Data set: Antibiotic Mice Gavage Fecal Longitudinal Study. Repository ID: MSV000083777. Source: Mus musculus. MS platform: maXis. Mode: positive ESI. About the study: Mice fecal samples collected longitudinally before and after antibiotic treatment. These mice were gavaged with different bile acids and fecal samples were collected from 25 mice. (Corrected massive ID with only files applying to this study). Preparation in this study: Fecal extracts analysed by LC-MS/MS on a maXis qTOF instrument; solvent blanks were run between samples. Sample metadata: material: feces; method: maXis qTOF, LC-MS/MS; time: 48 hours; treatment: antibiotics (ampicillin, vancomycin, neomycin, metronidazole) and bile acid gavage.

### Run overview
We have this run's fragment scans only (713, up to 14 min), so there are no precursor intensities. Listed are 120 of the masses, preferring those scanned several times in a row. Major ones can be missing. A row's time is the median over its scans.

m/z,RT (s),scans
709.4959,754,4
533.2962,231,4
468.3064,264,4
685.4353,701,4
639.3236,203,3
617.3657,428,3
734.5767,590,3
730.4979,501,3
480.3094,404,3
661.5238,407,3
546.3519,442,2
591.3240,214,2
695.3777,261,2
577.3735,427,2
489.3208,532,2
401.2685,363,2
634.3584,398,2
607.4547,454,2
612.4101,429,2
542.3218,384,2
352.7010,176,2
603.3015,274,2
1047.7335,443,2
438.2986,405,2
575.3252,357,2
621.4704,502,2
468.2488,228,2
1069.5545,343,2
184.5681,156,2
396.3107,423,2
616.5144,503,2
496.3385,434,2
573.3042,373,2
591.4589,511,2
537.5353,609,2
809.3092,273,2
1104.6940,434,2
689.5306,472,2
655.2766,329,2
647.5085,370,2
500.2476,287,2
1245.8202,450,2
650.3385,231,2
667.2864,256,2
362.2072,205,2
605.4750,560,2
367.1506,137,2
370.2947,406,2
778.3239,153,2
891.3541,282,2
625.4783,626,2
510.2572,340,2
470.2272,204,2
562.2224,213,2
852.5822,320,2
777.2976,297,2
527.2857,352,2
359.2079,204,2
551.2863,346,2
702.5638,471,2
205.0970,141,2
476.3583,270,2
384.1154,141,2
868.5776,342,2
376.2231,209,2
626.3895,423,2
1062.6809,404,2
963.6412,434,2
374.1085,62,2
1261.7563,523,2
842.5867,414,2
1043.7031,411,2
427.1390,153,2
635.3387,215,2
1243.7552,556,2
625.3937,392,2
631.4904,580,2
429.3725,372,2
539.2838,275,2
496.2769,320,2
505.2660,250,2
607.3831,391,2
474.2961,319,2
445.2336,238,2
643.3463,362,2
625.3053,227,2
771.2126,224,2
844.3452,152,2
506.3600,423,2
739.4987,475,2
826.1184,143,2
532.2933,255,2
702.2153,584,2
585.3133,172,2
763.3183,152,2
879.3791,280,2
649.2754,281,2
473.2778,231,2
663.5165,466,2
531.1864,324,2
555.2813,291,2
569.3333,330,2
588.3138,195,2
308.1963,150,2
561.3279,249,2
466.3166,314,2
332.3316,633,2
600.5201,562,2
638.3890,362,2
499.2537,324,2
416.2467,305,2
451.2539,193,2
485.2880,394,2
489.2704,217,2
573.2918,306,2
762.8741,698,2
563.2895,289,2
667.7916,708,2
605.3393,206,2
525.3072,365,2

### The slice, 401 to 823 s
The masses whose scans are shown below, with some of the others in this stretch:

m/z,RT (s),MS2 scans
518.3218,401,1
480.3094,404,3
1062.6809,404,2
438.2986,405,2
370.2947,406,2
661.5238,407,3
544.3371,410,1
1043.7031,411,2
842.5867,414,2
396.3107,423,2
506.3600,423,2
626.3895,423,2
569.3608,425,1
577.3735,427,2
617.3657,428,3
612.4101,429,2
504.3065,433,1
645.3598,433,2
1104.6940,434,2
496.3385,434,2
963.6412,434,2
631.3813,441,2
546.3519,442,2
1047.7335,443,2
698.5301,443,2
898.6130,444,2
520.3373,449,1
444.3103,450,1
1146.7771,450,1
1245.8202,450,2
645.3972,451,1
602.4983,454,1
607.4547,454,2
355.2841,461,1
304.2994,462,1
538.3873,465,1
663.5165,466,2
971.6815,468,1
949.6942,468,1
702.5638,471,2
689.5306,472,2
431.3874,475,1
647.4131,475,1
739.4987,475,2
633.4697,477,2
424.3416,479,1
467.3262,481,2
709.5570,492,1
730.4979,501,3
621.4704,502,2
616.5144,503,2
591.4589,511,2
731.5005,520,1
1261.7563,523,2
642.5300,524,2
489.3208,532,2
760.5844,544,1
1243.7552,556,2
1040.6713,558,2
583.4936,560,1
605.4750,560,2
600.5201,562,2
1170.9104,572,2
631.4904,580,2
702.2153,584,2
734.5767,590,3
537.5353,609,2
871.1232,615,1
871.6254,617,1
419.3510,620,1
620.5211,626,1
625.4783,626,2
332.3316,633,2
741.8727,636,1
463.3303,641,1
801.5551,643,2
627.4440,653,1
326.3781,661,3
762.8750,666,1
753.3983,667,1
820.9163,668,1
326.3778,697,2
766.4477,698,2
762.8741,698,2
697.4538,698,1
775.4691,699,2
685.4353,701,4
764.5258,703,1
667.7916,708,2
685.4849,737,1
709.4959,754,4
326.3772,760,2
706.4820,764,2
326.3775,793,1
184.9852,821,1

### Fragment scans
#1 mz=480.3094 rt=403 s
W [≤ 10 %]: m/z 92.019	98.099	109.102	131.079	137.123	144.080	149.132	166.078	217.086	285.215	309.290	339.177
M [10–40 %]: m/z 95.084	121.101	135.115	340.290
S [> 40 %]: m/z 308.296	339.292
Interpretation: The ion is C23H47NO7P+. This scan alone may not settle the call.

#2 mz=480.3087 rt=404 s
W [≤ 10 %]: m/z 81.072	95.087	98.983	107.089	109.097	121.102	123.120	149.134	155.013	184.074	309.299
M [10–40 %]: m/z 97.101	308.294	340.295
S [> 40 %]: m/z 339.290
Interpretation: The ion is C23H47NO7P+. Class: Glycerophospholipids.
Peaks: 97.101 C7H13+; 184.074 C5H15NO4P+; 308.294 C20H38NO+ loss of C3H9O6P; 339.290 C21H39O3+ loss of C2H8NO4P

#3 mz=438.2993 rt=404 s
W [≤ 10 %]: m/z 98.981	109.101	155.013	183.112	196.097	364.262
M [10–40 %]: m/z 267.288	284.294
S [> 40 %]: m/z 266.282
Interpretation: The ion is C21H45NO6P+. This scan alone may not settle the call.

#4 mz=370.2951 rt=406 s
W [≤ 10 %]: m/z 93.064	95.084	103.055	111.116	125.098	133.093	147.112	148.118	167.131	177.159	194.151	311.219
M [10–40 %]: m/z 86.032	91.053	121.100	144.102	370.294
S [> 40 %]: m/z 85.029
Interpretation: CAR 14:1, C21H39NO4, [M+H]+; acylcarnitine by its class-specific fragments. The chain is known only by its carbons and double bonds.
Peaks: 85.029 C4H5O2+; 103.055 C8H7+; 111.116 C8H15+; 144.102 C7H14NO2+; 370.294 precursor

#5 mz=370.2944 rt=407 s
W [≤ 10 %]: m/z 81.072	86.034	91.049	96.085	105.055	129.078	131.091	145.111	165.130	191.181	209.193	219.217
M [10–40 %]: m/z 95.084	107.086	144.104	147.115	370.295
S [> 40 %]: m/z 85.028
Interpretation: The ion is C21H40NO4+.
Peaks: 85.028 C4H5O2+; 105.055 C4H9O3+; 107.086 C8H11+; 370.295 precursor

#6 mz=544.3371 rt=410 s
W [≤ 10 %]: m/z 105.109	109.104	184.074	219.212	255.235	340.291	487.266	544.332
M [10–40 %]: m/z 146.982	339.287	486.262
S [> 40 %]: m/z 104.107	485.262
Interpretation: The ion is C26H52NNaO7P+. Class: Glycerophospholipids.
Peaks: 104.107 C5H14NO+; 146.982 C2H5NaO4P+; 184.074 C5H15NO4P+; 339.287 C19H40NaO3+; 485.262 C23H43NaO7P+ loss of C3H9N; 544.332 precursor

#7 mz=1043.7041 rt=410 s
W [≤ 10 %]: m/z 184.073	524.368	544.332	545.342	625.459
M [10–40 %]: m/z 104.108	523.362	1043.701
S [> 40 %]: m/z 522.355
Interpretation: The ion is C52H105N2O14P2+. Some main peaks are unassigned, so the spectrum may be mixed.

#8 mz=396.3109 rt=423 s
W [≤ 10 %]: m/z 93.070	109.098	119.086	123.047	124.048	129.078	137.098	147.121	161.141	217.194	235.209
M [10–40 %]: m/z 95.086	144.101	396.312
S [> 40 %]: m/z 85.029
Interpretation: The ion is C23H42NO4+. Class: Fatty Acyls.
Peaks: 85.029 C4H5O2+; 93.070 C7H9+; 95.086 C7H11+; 119.086 C9H11+; 144.101 C7H14NO2+; 217.194 C16H25+ loss of C7H17NO4; 396.312 precursor

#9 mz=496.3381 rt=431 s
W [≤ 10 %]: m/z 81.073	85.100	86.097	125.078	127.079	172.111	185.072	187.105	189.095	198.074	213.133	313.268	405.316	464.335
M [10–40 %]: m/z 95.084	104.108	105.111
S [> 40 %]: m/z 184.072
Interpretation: Level 3: LPC 16:0 | C24H50NO7P | [M+H]+.
Peaks: 85.100 C6H13+; 86.097 C5H12N+; 172.111 C12H14N+; 184.072 C5H15NO4P+

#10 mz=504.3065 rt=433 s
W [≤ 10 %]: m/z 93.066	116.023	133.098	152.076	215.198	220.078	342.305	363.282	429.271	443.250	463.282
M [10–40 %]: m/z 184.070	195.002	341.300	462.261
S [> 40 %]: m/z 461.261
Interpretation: A weak lead: LPE 18:0, C23H48NO7P, [M+Na]+.
Peaks: 195.002 C3H9NaO6P+; 429.271 C21H43NaO5P+ loss of C2H5NO2; 461.261 C21H43NaO7P+ loss of C2H5N; 462.261 C20H42NNaO7P+ loss of C3H6; 463.282 C23H44O7P+

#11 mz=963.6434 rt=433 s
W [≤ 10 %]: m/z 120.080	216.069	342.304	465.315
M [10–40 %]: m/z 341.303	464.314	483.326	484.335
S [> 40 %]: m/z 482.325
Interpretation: Elutes with scan 10, and the two masses fit one molecule, C23H48NO7P, as [M+Na]+ there and [2M+H]+ here. The ion is then C46H97N2O14P2+.
Peaks: 120.080 C8H10N+; 341.303 C21H41O3+

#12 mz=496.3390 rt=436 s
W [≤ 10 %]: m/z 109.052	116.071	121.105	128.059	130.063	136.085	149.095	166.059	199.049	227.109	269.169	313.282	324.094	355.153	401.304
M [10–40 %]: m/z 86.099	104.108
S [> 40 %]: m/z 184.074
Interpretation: Lipid: LPC 16:0 (C24H50NO7P, [M+H]+). The spectrum gives chain length, not branching or attachment site.
Peaks: 116.071 C5H10NO2+; 184.074 C5H15NO4P+

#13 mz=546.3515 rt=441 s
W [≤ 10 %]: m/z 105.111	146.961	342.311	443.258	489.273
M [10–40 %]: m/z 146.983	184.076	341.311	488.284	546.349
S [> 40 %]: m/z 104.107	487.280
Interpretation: C26H54NO7P, [M+Na]+: LPC 18:0 or an isomer (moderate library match). Belongs to lysophosphatidylcholine.
Peaks: 104.107 C5H14NO+; 487.280 C23H45NaO7P+ loss of C3H9N; 546.349 precursor

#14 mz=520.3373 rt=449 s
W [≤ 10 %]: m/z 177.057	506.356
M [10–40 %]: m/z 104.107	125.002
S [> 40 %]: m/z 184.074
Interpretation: [M+H]+ of LPC 18:2, C26H50NO7P (rule-based lipid annotation). Double-bond position and branching are not determined.
Peaks: 104.107 C5H14NO+; 184.074 C5H15NO4P+

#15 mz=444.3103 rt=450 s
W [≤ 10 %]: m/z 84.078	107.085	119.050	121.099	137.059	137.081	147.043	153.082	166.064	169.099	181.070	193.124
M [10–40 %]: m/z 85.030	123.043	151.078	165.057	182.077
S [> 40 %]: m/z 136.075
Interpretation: C27H42NO4+; most likely C27H41NO4 as [M+H]+. No structure assigned. Class: Carboxylic acids and derivatives.
Peaks: 107.085 C8H11+; 119.050 C8H7O+; 136.075 C8H10NO+; 137.059 C8H9O2+; 147.043 C9H7O2+; 165.057 C12H7N+•; 166.064 C12H8N+

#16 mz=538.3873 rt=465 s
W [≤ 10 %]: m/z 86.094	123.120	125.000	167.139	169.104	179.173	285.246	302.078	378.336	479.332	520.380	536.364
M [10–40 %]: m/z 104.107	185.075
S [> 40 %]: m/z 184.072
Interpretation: [M+H]+ of LPC 19:0, C27H56NO7P (rule-based lipid annotation).
Peaks: 104.107 C5H14NO+; 125.000 C2H6O4P+; 184.072 C5H15NO4P+; 378.336 C24H44NO2+

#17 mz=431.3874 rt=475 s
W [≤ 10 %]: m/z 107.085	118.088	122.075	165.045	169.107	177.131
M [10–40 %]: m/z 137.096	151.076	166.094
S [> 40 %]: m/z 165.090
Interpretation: C29H51O2+; most likely C29H50O2 as [M+H]+. No structure assigned. Class: Prenol lipids.
Candidates for C29H50O2 [M+H]+, with the chance of each: 0.05 CC1=C(C)C(=O)C(CCC(C)CCCC(C)CCCC(C)CCCC(C)C)=C(C)C1=O; 0.04 2-hexadecyl-2,5,7,8-tetramethyl-3,4-dihydrochromen-6-ol, CCCCCCCCCCCCCCCCC1(C)CCc2c(C)c(O)c(C)c(C)c2O1; 0.04 C=C(c1c(C)c(O)c(C)c(C)c1O)C(C)CCCC(C)CCCC(C)CCCC(C)C; 0.87 something else
Peaks: 107.085 C8H11+; 137.096 C9H13O+; 165.090 C10H13O2+

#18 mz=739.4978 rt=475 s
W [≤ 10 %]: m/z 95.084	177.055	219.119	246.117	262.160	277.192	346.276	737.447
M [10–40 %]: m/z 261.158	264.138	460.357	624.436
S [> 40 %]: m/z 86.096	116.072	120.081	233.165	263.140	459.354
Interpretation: C42H67N4O7+; most likely C42H66N4O7 as [M+H]+. No structure assigned. Class: Carboxylic acids and derivatives.
Peaks: 86.096 C5H12N+; 120.081 C8H10N+; 177.055 C10H9O3+; 233.165 C14H21N2O+; 263.140 C14H19N2O3+; 264.138 C18H18NO+; 277.192 C16H25N2O2+; 459.354 C23H47N4O5+; 624.436 C37H58N3O5+ loss of C5H9NO2

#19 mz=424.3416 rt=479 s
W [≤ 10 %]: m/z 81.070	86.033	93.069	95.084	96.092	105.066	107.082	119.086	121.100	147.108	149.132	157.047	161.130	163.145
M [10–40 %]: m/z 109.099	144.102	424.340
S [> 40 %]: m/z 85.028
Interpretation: Level 3: CAR 18:2 | C25H45NO4 | [M+H]+. Double-bond position and branching are not determined.
Peaks: 81.070 C6H9+; 85.028 C4H5O2+; 93.069 C7H9+; 119.086 C9H11+; 144.102 C7H14NO2+; 149.132 C11H17+; 424.340 precursor

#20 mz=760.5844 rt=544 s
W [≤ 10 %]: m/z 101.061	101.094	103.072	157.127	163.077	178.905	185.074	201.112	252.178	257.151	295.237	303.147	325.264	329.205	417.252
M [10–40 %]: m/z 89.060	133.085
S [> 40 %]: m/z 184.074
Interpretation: [M+H]+ of PC 34:1, C42H82NO8P (rule-based lipid annotation). Sum composition; the individual chains are not resolved.
Peaks: 201.112 C10H17O4+; 257.151 C10H26O5P+; 417.252 C25H38O3P+

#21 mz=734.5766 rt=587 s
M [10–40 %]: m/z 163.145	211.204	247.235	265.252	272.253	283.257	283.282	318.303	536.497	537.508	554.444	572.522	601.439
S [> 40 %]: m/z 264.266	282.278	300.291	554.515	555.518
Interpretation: C40H80NO10+; most likely C40H79NO10 as [M+H]+. No structure assigned. Class: Sphingolipids.
Peaks: 211.204 C14H27O+; 265.252 C18H33O+; 282.278 C18H36NO+; 300.291 C18H38NO2+; 536.497 C38H64O+•; 554.515 C34H68NO4+ loss of C6H12O6; 572.522 C34H70NO5+ loss of C6H10O5

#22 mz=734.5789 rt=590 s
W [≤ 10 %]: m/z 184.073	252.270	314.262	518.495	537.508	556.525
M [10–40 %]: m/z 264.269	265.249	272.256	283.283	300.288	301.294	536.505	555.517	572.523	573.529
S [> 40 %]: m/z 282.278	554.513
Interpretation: C40H80NO10+; most likely C40H79NO10 as [M+H]+. No structure assigned. Class: Sphingolipids.
Peaks: 252.270 C17H34N+; 264.269 C18H34N+; 282.278 C18H36NO+; 300.288 C18H38NO2+; 536.505 C34H66NO3+ loss of C6H14O7; 554.513 C34H68NO4+ loss of C6H12O6; 572.523 C34H70NO5+ loss of C6H10O5

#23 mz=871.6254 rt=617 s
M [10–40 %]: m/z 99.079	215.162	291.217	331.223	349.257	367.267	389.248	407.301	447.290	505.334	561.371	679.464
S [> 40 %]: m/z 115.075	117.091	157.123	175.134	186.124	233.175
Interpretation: Fragments with one fitting formula: 117.091 C6H13O2+.

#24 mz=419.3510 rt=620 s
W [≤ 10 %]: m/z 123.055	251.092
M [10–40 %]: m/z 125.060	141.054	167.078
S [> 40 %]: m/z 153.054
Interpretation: C27H47O3+; most likely C27H46O3 as [M+H]+. No structure assigned.
Candidates for C27H46O3 [M+H]+, with the chance of each: 0.08 CCCCCCCCCCCCCCCCCCCCC1=CC(=O)C=C(OC)C1=O (in silico); 0.04 COc1c(O)cc(O)cc1CCC(C)CCCC(C)CCCC(C)CCC=C(C)C; 0.88 something else
Peaks: 125.060 C7H9O2+; 141.054 C7H9O3+; 153.054 C8H9O3+

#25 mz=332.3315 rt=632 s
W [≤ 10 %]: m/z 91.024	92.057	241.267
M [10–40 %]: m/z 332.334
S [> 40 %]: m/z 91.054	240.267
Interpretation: Tentatively Benzyl-dimethyl-tetradecylammonium, CCCCCCCCCCCCCC[N+](C)(C)Cc1ccccc1 or a related isomer (C23H42N, [M]+). Class: Benzene and substituted derivatives. This scan alone may not settle the call.
Peaks: 91.054 C7H7+; 332.334 precursor

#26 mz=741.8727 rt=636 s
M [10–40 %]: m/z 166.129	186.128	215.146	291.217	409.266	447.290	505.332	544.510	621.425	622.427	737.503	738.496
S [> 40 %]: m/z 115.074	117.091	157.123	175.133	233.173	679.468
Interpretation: Fragments with one fitting formula: 157.123 C9H17O2+, 117.091 C6H13O2+.

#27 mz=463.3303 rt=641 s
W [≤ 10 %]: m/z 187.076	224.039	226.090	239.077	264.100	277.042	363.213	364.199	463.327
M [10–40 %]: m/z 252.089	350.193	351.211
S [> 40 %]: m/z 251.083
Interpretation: Best ion formula, uncertain: C30H43N2O2+. This scan alone may not settle the call.

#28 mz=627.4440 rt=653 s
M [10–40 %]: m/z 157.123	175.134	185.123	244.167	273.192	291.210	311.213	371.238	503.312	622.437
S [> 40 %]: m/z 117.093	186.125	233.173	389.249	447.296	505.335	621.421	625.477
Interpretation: Fragments with one fitting formula: 157.123 C9H17O2+.

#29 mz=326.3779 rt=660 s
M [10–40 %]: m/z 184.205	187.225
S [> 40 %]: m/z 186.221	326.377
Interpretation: [M]+ of C22H48N: Didecyl-dimethylammonium, CCCCCCCCCC[N+](C)(C)CCCCCCCCCC, or an isomer much like it. Class: Organonitrogen compounds.
Peaks: 184.205 C12H26N+ loss of C10H22; 186.221 C12H28N+ loss of C10H20; 326.377 precursor

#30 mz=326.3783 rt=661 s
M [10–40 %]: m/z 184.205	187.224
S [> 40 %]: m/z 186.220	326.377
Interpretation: [M]+ of C22H48N: Didecyl-dimethylammonium, CCCCCCCCCC[N+](C)(C)CCCCCCCCCC, or an isomer much like it. Class: Organonitrogen compounds.
Peaks: 184.205 C12H26N+ loss of C10H22; 186.220 C12H28N+ loss of C10H20; 326.377 precursor

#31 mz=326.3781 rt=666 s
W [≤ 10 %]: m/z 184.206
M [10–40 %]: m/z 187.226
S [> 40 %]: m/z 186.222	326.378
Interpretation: The ion is C22H48N+. Class: Organonitrogen compounds.
Peaks: 184.206 C12H26N+ loss of C10H22; 186.222 C12H28N+ loss of C10H20; 326.378 precursor

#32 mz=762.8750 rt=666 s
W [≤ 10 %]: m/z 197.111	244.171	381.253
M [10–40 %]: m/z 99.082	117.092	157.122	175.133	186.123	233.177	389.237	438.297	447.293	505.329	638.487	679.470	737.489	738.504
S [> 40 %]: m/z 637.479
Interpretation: Fragments with one fitting formula: 117.092 C6H13O2+.

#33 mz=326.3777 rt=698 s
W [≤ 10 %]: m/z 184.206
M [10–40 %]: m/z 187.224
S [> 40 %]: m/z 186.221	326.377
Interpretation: [M]+ of C22H48N: Didecyl-dimethylammonium, CCCCCCCCCC[N+](C)(C)CCCCCCCCCC, or an isomer much like it. Class: Organonitrogen compounds.
Peaks: 184.206 C12H26N+ loss of C10H22; 186.221 C12H28N+ loss of C10H20; 326.377 precursor

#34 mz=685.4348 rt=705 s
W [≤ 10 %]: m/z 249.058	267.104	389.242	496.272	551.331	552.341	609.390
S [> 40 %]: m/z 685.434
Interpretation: Best ion formula, uncertain: C42H63NaO4P+. Another ion of the same compound would help confirm this.

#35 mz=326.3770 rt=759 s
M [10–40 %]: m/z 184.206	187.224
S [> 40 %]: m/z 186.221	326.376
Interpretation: [M]+ of C22H48N: Didecyl-dimethylammonium, CCCCCCCCCC[N+](C)(C)CCCCCCCCCC, or an isomer much like it. Class: Organonitrogen compounds.
Peaks: 184.206 C12H26N+ loss of C10H22; 186.221 C12H28N+ loss of C10H20; 326.376 precursor

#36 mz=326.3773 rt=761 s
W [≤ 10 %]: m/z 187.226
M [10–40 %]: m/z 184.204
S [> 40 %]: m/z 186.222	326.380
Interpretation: [M]+ of C22H48N: Didecyl-dimethylammonium, CCCCCCCCCC[N+](C)(C)CCCCCCCCCC, or an isomer much like it. Class: Organonitrogen compounds.
Peaks: 186.222 C12H28N+ loss of C10H20; 326.380 precursor

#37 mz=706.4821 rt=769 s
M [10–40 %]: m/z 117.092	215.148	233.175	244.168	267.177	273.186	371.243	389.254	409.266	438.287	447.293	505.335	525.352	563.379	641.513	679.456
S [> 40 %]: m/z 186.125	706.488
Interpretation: Fragments with one fitting formula: 117.092 C6H13O2+.

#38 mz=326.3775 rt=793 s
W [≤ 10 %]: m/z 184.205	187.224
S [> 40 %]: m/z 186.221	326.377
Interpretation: [M]+ of C22H48N: Didecyl-dimethylammonium, CCCCCCCCCC[N+](C)(C)CCCCCCCCCC, or an isomer much like it. Class: Organonitrogen compounds.
Peaks: 184.205 C12H26N+ loss of C10H22; 186.221 C12H28N+ loss of C10H20; 326.377 precursor

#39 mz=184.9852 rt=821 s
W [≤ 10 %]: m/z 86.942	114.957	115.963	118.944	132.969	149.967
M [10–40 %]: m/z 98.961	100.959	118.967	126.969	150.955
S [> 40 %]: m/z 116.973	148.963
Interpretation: Likely inorganic or metal-containing ion.

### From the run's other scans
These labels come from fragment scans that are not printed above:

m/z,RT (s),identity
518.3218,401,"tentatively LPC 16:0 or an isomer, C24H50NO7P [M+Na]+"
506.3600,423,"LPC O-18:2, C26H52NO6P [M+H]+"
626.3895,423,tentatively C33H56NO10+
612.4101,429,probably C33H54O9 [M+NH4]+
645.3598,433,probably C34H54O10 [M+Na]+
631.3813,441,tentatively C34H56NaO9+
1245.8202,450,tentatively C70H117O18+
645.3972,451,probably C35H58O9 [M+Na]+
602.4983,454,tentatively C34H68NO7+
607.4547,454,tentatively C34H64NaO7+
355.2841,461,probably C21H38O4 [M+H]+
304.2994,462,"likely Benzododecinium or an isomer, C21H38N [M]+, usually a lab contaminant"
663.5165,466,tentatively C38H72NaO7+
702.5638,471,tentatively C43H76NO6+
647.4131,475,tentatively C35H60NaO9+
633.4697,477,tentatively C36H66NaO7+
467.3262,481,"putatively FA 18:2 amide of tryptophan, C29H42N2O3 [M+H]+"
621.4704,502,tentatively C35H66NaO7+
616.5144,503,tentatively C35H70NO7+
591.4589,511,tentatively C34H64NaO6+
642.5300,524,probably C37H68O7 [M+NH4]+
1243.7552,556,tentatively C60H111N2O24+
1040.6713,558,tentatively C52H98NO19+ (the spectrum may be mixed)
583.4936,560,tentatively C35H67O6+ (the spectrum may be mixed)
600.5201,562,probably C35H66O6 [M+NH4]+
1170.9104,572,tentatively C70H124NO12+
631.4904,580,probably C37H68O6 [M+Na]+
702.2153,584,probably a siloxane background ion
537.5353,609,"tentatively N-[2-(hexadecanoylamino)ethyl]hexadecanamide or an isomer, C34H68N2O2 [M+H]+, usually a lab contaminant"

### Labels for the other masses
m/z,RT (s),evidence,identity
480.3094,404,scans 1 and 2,probably C23H47NO7P+
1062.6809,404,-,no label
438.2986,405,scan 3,probably C21H45NO6P+
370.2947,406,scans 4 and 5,"CAR 14:1, C21H39NO4 [M+H]+"
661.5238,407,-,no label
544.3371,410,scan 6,C26H52NNaO7P+
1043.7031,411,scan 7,probably C52H105N2O14P2+ (the spectrum may be mixed)
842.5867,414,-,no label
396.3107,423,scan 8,C23H42NO4+
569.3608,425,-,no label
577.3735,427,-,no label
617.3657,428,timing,probably [M+Na]+ of the molecule that gives 612.4101 (C33H54O9)
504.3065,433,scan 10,"tentatively LPE 18:0, C23H48NO7P [M+Na]+"
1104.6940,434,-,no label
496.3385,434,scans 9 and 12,"LPC 16:0, C24H50NO7P [M+H]+"
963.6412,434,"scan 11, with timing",probably [2M+H]+ of the molecule that gives 504.3065 (tentatively LPE 18:0)
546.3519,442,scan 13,"tentatively LPC 18:0 or an isomer, C26H54NO7P [M+Na]+"
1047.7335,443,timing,probably [2M+H]+ of the molecule that gives 546.3519 (tentatively LPC 18:0 or an isomer)
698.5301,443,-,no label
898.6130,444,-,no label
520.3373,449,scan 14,"LPC 18:2, C26H50NO7P [M+H]+"
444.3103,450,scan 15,probably C27H41NO4 [M+H]+
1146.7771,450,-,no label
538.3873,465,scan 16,"LPC 19:0, C27H56NO7P [M+H]+"
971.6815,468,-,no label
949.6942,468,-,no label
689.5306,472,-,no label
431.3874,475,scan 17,probably C29H50O2 [M+H]+
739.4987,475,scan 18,probably C42H66N4O7 [M+H]+
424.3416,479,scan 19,"CAR 18:2, C25H45NO4 [M+H]+"
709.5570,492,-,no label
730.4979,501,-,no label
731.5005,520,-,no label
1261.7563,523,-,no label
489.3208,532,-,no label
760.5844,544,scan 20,"PC 34:1, C42H82NO8P [M+H]+"
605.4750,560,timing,probably [M+Na]+ of the molecule that gives 600.5201 (C35H66O6)
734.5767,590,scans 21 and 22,probably C40H79NO10 [M+H]+
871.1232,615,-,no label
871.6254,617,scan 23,no label
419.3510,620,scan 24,probably C27H46O3 [M+H]+
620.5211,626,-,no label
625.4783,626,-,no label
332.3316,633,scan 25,"tentatively Benzyl-dimethyl-tetradecylammonium or an isomer, C23H42N [M]+, usually a lab contaminant"
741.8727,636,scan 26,no label
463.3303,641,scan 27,tentatively C30H43N2O2+
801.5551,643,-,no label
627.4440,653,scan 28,no label
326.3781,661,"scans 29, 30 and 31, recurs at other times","Didecyl-dimethylammonium or an isomer, C22H48N [M]+, usually a lab contaminant (perhaps background, or a peak's tail)"
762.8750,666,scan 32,no label
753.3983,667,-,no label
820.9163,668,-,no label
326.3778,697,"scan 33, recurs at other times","Didecyl-dimethylammonium or an isomer, C22H48N [M]+, usually a lab contaminant (perhaps background, or a peak's tail)"
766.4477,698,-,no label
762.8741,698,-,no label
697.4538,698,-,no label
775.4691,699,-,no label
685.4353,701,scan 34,tentatively C42H63NaO4P+
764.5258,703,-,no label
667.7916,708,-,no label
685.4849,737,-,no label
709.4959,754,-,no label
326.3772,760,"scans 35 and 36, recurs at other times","Didecyl-dimethylammonium or an isomer, C22H48N [M]+, usually a lab contaminant (perhaps background, or a peak's tail)"
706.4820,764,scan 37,no label
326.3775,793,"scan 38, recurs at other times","Didecyl-dimethylammonium or an isomer, C22H48N [M]+, usually a lab contaminant (perhaps background, or a peak's tail)"
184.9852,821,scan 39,probably an inorganic or metal-containing ion

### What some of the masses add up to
- At 429 s, 2 masses probably come from one molecule, C33H54O9: 612.4101 [M+NH4]+ and 617.3657 [M+Na]+.
- At 433 s, 2 masses probably come from one molecule, tentatively LPE 18:0 (C23H48NO7P): 504.3065 [M+Na]+ and 963.6412 [2M+H]+.
- At 442 s, 2 masses probably come from one molecule, tentatively LPC 18:0 or an isomer (C26H54NO7P): 546.3519 [M+Na]+ and 1047.7335 [2M+H]+.
- At 562 s, 2 masses probably come from one molecule, C35H66O6: 600.5201 [M+NH4]+ and 605.4750 [M+Na]+.